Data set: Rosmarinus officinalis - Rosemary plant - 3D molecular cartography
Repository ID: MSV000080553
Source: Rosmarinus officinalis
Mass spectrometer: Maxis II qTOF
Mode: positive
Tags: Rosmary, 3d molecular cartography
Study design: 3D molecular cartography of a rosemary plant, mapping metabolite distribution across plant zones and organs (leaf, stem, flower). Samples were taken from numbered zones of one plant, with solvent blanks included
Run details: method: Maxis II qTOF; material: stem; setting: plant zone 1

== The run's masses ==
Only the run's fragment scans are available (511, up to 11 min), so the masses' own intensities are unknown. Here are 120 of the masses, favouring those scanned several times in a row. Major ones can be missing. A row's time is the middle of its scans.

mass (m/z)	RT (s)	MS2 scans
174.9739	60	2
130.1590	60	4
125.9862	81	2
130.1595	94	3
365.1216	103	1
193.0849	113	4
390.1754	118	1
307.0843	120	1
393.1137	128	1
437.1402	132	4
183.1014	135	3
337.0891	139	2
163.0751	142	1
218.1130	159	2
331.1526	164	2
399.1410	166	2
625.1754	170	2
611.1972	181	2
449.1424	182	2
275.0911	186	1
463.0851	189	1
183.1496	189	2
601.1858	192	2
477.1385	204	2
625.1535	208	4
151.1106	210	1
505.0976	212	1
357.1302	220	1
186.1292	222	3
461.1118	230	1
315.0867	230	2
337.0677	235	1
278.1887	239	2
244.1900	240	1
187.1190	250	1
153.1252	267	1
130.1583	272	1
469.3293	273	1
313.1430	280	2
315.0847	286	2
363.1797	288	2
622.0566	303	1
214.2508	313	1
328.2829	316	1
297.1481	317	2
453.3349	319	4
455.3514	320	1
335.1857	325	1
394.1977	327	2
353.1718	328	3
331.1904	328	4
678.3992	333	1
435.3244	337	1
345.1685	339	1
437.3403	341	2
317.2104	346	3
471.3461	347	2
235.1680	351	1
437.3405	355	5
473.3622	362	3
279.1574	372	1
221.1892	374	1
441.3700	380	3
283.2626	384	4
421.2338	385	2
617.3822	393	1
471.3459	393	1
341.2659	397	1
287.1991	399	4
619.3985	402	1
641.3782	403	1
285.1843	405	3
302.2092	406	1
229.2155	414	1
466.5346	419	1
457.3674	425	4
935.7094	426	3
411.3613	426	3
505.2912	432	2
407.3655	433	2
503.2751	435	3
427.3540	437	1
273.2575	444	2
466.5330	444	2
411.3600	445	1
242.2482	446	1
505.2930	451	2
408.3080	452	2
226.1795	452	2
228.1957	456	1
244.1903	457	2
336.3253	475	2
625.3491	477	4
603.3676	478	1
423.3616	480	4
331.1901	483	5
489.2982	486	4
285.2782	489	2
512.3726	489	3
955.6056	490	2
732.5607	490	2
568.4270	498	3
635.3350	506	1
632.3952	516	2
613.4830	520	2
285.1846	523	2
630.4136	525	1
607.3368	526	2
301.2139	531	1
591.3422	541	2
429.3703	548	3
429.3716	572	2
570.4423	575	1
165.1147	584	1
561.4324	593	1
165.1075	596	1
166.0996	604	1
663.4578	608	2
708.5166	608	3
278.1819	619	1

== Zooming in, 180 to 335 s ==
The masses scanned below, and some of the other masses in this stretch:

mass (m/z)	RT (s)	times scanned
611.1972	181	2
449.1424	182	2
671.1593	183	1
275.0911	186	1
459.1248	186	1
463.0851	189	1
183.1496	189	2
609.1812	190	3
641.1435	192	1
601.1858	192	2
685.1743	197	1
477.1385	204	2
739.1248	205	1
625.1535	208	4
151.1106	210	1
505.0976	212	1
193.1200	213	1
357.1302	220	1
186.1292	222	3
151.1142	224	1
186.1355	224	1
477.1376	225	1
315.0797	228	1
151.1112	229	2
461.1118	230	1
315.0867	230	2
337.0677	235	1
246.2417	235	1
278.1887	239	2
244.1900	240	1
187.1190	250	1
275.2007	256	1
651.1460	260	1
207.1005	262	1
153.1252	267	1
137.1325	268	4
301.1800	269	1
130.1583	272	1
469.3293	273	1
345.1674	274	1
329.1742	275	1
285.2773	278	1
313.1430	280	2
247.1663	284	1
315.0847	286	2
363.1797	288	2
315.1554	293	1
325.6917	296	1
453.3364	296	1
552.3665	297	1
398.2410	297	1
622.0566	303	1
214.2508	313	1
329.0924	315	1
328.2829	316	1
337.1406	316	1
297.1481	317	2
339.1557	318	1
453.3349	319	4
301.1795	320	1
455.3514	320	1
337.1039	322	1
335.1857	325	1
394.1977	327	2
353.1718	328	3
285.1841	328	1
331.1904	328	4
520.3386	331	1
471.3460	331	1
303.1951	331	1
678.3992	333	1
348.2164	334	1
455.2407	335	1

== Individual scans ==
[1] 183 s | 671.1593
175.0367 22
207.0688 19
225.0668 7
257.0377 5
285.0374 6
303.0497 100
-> Tentatively COc1cc(C=CC(=O)OCC2OC(Oc3c(-c4ccc(O)c(O)c4)oc4cc(O)cc(O)c4c3=O)C(O)C(O)C2O)cc(OC)c1O or a related isomer (C32H30O16, [M+H]+). Likely class: Flavonoids.
Structure candidates for C32H30O16 [M+H]+, most likely first:
  COc1cc(C=CC(=O)OCC2OC(Oc3c(-c4ccc(O)c(O)c4)oc4cc(O)cc(O)c4c3=O)C(O)C(O)C2O)cc(OC)c1O 0.28
  COc1cc(C=CC(=O)OCC2OC(Oc3cc(O)c4c(=O)c(O)c(-c5ccc(O)c(O)c5)oc4c3)C(O)C(O)C2O)cc(OC)c1O (in silico) 0.07
  COc1cc(C=CC(=O)OCC2OC(Oc3cc4oc(-c5ccc(O)c(O)c5)cc(=O)c4c(O)c3O)C(O)C(O)C2O)cc(OC)c1O (in silico) 0.04
  none of these 0.61

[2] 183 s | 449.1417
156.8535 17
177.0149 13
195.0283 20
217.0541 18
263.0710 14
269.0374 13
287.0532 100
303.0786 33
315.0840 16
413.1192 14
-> Losses from the precursor: 2 H2O to 413.1192. Ion C22H25O10+, likely [M+H]+ of C22H24O10; structure open. This scan alone may not settle the call.

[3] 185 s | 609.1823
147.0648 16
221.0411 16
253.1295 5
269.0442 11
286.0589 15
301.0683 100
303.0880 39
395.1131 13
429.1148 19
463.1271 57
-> Ion formula C28H33O15+; adduct and structure open.
Structure candidates for C28H32O15 [M+H]+, most likely first:
  Cc1cc(-c2oc3cc(O)cc(O)c3c(=O)c2OC2OC(COC3OC(C)C(O)C(O)C3O)C(O)C(O)C2O)ccc1O 0.09
  Cc1cc(O)c2c(=O)c(OC3OC(COC4OC(C)C(O)C(O)C4O)C(O)C(O)C3O)c(-c3ccc(O)c(O)c3)oc2c1 0.07
  Cc1ccc(-c2oc3cc(O)cc(O)c3c(=O)c2OC2OC(COC3OC(C)C(O)C(O)C3O)C(O)C(O)C2O)cc1O 0.07
  Cc1cc(-c2oc3cc(O)cc(O)c3c(=O)c2OC2OC(CO)C(O)C(O)C2OC2OC(C)C(O)C(O)C2O)ccc1O 0.04
  COc1ccc(-c2cc(=O)c3c(O)cc(O)c(OC4OC(CO)C(O)C(OC5OC(C)C(O)C(O)C5O)C4O)c3o2)cc1 0.04
  none of these 0.69

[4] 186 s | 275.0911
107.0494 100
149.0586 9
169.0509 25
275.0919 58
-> C15H14O5, seen as [M+H]+; assigned to phloretin, O=C(CCc1ccc(O)cc1)c1c(O)cc(O)cc1O. Likely class: Linear 1,3-diarylpropanoids.
Structure candidates for C15H14O5 [M+H]+, most likely first:
  phloretin, O=C(CCc1ccc(O)cc1)c1c(O)cc(O)cc1O 0.92
  none of these 0.08

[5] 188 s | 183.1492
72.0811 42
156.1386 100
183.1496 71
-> Ion C10H19N2O+, likely [M+H]+ of C10H18N2O; structure open.

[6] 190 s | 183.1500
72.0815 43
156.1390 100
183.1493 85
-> Losses from the precursor: HCN to 156.1390. Ion formula probably C10H19N2O+. This scan alone may not settle the call.

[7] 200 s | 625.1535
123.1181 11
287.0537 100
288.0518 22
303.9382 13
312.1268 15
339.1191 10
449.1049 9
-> Ion formula probably C31H29O14+.
Structure candidates for C31H28O14 [M+H]+, most likely first:
  Buddlenoid b, COc1cc(C=CC(=O)OCC2OC(Oc3cc(O)c4c(=O)c(O)c(-c5ccc(O)cc5)oc4c3)C(O)C(O)C2O)ccc1O 0.17
  COc1cc(C=CC(=O)OCC2OC(Oc3cc(O)c4c(=O)cc(-c5ccc(O)c(O)c5)oc4c3)C(O)C(O)C2O)ccc1O 0.09
  COc1ccc(C=CC(=O)OCC2OC(Oc3cc(O)c4c(=O)cc(-c5ccc(O)c(O)c5)oc4c3)C(O)C(O)C2O)cc1O 0.05
  none of these 0.69

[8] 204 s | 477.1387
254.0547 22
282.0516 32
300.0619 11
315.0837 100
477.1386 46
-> linaroside, COc1ccc(-c2cc(=O)c3c(O)c(OC)c(OC4OC(CO)C(O)C(O)C4O)cc3o2)cc1 or a close isomer (C23H24O11, [M+H]+). Likely class: Flavonoids.

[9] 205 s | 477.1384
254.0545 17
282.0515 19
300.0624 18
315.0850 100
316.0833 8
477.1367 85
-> Losses from the precursor: C6H10O5 to 315.0850. Ion C23H25O11+, likely [M+H]+ of C23H24O11; structure open. This scan alone may not settle the call.

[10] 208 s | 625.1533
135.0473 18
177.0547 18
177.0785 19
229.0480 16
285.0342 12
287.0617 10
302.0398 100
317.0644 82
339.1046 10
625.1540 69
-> Ion formula C31H29O14+; adduct and structure open. Likely class: Flavonoids.
Structure candidates, most likely first:
  Petunidin 3-(6''-p-coumarylglucoside), COc1cc(-c2[o+]c3cc(O)cc(O)c3cc2OC2OC(COC(=O)C=Cc3ccc(O)cc3)C(O)C(O)C2O)cc(O)c1O as [M]+ 0.11
  COc1c(OC2OC(COC(=O)C=Cc3ccc(O)cc3)C(O)C(O)C2O)cc2oc(-c3ccc(O)c(O)c3)cc(=O)c2c1O as [M+H]+ (in silico) 0.03
  none of these 0.86

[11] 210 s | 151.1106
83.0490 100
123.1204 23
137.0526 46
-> Losses from the precursor: C5H8 to 83.0490. Ion C10H15O+, likely [M+H]+ of C10H14O; structure open. This scan alone may not settle the call.

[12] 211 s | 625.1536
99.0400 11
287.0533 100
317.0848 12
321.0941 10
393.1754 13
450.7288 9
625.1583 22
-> Ion formula probably C31H29O14+.
Structure candidates for C31H28O14 [M+H]+, most likely first:
  Buddlenoid b, COc1cc(C=CC(=O)OCC2OC(Oc3cc(O)c4c(=O)c(O)c(-c5ccc(O)cc5)oc4c3)C(O)C(O)C2O)ccc1O 0.22
  COc1cc(C=CC(=O)OCC2OC(Oc3cc(O)c4c(=O)cc(-c5ccc(O)c(O)c5)oc4c3)C(O)C(O)C2O)ccc1O 0.09
  COc1ccc(C=CC(=O)OCC2OC(Oc3cc(O)c4c(=O)cc(-c5ccc(O)c(O)c5)oc4c3)C(O)C(O)C2O)cc1O 0.07
  COc1cc(C=CC(=O)OCC2OC(Oc3cc4c(O)cc(=O)cc-4oc3-c3ccc(O)c(O)c3)C(O)C(O)C2O)ccc1O 0.03
  COc1cc(C=CC(=O)OCC2OC(c3c(O)cc4oc(-c5ccc(O)c(O)c5)cc(=O)c4c3O)C(O)C(O)C2O)ccc1O 0.03
  none of these 0.56

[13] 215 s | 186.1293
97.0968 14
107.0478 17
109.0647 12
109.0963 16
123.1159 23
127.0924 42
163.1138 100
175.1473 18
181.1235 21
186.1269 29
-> By mass alone: 123.1159 C9H15+.

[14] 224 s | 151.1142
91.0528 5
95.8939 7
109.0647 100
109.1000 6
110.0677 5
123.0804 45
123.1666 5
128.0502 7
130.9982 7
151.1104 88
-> Unassigned.

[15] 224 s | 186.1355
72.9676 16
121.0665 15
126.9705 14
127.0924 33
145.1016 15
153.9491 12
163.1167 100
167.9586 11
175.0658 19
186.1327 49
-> Unknown.

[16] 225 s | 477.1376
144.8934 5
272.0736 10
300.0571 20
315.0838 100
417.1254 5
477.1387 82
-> Losses from the precursor: C6H10O5 to 315.0838. Ion C23H25O11+, likely [M+H]+ of C23H24O11; structure open. Likely class: Flavonoids.

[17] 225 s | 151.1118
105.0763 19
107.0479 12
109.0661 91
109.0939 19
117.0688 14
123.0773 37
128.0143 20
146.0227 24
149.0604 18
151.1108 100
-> Ion formula C10H15O+; adduct and structure open.

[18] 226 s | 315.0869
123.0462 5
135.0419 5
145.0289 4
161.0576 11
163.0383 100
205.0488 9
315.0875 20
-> Ion formula C17H15O6+; adduct and structure open. May be an in-source fragment.

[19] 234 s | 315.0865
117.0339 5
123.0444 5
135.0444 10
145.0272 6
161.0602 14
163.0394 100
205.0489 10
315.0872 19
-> Ion C17H15O6+, likely [M+H]+ of C17H14O6; structure open.
Structure candidates for C17H14O6 [M+H]+, most likely first:
  3,4-Dihydroxycinnamoyl-(Z)-2-(3,4-dihydroxyphenyl)ethenol, O=C(C=Cc1ccc(O)c(O)c1)OC=Cc1ccc(O)c(O)c1 0.07
  salvianolic acid F, O=C(O)C=Cc1ccc(O)c(O)c1C=Cc1ccc(O)c(O)c1 0.04
  none of these 0.89

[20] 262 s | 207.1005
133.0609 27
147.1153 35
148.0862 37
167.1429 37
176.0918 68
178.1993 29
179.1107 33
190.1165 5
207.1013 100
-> By mass alone: 148.0862 C8H10N3+.

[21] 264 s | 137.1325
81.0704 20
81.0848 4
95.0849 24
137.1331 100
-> Ion formula C10H17+; adduct and structure open.

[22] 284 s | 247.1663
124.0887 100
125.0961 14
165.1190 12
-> Ion formula probably C12H19N6+. This scan alone may not settle the call. Some main peaks are unassigned, so the spectrum may be mixed.

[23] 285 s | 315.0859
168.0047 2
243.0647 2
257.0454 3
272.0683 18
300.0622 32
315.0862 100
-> Ion formula probably C17H15O6+. This scan alone may not settle the call.

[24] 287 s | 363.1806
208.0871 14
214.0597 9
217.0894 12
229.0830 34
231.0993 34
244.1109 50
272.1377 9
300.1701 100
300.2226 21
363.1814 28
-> Ion formula C20H27O6+; adduct and structure open. This scan alone may not settle the call.

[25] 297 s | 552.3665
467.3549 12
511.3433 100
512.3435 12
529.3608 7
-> Candidate ion formulas, none certain: C34H50NO5+ 0.11.

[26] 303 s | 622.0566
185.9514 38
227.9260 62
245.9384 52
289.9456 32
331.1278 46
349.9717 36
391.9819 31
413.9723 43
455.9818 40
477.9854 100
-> Reads as inorganic or metal-containing ion.

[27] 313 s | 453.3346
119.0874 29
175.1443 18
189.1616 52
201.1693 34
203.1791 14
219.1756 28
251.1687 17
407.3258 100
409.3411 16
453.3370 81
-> Ion formula C30H45O3+; adduct and structure open.

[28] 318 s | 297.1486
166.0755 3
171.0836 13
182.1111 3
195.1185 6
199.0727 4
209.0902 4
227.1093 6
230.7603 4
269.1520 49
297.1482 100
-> Ion formula probably C19H21O3+. This scan alone may not settle the call.

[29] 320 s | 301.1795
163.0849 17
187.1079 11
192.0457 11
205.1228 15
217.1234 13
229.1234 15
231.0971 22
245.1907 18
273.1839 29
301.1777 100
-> Losses from the precursor: CO to 273.1839. Ion formula probably C19H25O3+.

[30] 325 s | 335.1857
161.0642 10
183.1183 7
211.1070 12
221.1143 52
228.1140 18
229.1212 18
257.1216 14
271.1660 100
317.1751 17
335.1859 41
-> Losses from the precursor: H2O to 317.1751. Ion formula probably C19H27O5+. Some main peaks are unassigned, so the spectrum may be mixed.

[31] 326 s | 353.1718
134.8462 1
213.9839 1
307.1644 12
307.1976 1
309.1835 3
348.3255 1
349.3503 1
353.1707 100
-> Ion formula probably C20H26NaO4+. This scan alone may not settle the call.

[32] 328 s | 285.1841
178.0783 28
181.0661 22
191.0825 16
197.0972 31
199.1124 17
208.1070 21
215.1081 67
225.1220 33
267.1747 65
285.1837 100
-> Ion formula probably C19H25O2+. May be an in-source fragment.

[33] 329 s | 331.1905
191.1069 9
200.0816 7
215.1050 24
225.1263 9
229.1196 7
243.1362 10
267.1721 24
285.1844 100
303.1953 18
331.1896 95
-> Putatively carnosol (C20H26O4, [M+H]+): CC(C)c1cc2c(c(O)c1O)C13CCCC(C)(C)C1CC2OC3=O. Class: Lipids and lipid-like molecules / Prenol lipids.

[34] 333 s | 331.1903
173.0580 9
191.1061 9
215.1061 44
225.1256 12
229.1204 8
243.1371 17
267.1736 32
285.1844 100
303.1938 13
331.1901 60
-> C20H26O4, seen as [M+H]+. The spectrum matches carnosol, CC(C)c1cc2c(c(O)c1O)C13CCCC(C)(C)C1CC2OC3=O (MSI level 2). (Lipids and lipid-like molecules / Prenol lipids)

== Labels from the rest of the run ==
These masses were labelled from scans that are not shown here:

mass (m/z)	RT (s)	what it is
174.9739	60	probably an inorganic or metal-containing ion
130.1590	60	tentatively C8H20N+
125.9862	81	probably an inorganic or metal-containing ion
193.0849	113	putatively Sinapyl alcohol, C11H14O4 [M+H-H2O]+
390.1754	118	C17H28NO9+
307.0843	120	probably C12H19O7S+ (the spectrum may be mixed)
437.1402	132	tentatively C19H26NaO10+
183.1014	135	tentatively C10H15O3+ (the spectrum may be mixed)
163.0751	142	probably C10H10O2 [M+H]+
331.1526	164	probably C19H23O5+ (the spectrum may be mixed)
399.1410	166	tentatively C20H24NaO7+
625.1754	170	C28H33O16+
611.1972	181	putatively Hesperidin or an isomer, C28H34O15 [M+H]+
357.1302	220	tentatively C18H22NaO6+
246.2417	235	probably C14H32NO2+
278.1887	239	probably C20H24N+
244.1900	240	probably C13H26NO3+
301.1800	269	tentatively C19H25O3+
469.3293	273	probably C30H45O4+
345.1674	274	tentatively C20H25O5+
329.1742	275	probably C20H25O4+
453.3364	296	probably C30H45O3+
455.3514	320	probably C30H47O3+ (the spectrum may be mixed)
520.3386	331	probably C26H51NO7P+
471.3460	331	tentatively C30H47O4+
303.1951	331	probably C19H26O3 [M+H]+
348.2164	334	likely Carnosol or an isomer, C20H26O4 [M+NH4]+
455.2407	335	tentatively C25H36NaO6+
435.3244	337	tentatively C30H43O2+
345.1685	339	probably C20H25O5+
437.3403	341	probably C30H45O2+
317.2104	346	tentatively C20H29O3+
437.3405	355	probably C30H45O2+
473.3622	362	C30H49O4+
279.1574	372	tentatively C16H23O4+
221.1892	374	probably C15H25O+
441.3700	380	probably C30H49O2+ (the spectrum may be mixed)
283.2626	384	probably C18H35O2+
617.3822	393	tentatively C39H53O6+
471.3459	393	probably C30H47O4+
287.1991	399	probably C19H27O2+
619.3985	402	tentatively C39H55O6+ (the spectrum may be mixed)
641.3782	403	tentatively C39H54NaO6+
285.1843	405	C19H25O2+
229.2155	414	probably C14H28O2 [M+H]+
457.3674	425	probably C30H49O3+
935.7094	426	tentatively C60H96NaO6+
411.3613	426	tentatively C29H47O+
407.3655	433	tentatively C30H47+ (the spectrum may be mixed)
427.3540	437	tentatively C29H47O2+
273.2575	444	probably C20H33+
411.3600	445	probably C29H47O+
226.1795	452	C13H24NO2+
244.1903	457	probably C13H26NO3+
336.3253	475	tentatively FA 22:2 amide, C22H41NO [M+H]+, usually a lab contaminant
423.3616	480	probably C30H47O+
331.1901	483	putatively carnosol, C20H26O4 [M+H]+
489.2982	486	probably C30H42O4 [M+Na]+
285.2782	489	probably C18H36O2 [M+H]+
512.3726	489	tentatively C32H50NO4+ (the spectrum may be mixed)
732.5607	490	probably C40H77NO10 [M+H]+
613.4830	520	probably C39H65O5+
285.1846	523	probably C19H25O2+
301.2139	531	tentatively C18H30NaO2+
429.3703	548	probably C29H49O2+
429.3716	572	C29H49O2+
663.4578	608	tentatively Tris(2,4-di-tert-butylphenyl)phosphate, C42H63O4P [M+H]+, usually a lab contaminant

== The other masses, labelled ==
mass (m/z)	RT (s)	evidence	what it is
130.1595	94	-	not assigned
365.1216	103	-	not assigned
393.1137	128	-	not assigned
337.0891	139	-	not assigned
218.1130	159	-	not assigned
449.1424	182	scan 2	probably C22H24O10 [M+H]+
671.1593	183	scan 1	tentatively COc1cc(C=CC(=O)OCC2OC(Oc3c(-c4ccc(O)c(O)c4)oc4cc(O)cc(O)c4c3=O)C(O)C(O)C2O)cc(OC)c1O or an isomer, C32H30O16 [M+H]+
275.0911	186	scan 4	phloretin, C15H14O5 [M+H]+
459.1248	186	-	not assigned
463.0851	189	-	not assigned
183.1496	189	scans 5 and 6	probably C10H18N2O [M+H]+
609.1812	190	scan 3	C28H33O15+
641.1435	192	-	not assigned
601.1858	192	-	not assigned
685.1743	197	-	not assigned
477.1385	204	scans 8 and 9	linaroside or an isomer, C23H24O11 [M+H]+
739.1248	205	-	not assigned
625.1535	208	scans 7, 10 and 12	tentatively C31H29O14+
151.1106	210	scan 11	probably C10H14O [M+H]+
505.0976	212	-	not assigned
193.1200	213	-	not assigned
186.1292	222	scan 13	not assigned
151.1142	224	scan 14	not assigned
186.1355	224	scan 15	not assigned
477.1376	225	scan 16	probably C23H24O11 [M+H]+
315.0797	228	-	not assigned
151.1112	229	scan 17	probably C10H15O+
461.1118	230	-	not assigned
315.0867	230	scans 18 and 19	probably C17H14O6 [M+H]+
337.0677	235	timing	probably [M+Na]+ of the molecule that gives 315.0867 (C17H14O6)
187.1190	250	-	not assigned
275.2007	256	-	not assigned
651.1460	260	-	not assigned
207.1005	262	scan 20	not assigned
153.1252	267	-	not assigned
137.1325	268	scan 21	C10H17+
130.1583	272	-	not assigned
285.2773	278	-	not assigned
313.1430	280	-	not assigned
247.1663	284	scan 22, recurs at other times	tentatively C12H19N6+ (the spectrum may be mixed) (perhaps background, or a peak's tail)
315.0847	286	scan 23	tentatively C17H15O6+
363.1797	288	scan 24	probably C20H27O6+
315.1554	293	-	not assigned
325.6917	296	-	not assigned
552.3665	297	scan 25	not assigned
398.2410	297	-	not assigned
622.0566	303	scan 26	probably an inorganic or metal-containing ion
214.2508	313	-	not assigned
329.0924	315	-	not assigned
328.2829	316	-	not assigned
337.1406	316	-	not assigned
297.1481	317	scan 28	tentatively C19H21O3+
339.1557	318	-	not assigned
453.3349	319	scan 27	probably C30H45O3+
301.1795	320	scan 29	tentatively C19H25O3+
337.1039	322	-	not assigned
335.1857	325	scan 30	tentatively C19H27O5+ (the spectrum may be mixed)
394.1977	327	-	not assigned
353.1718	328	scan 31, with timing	probably [M+Na]+ of the molecule that gives 331.1904 (putatively carnosol)
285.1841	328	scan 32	tentatively C19H25O2+
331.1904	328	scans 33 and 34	putatively carnosol, C20H26O4 [M+H]+
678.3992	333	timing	probably [2M+NH4]+ of the molecule that gives 348.2164 (likely Carnosol or an isomer)
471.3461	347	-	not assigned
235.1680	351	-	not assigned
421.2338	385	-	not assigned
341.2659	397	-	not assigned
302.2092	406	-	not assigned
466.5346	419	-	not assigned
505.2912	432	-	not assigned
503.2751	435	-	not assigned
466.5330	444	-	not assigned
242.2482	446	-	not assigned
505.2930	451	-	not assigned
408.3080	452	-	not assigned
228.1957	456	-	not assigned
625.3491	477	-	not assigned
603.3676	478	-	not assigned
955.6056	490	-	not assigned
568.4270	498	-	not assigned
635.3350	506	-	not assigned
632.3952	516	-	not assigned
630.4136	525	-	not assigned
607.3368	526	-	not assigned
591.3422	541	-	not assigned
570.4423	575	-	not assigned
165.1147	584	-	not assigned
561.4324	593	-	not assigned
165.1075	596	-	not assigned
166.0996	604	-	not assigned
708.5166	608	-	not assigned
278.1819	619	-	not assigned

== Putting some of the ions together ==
- At 230 s, 2 masses probably come from one molecule, C17H14O6: 315.0867 [M+H]+ and 337.0677 [M+Na]+.
- At 328 s, 2 masses probably come from one molecule, putatively carnosol (C20H26O4): 331.1904 [M+H]+ and 353.1718 [M+Na]+.
- At 334 s, 2 masses probably come from one molecule, likely Carnosol or an isomer (C20H26O4): 348.2164 [M+NH4]+ and 678.3992 [2M+NH4]+.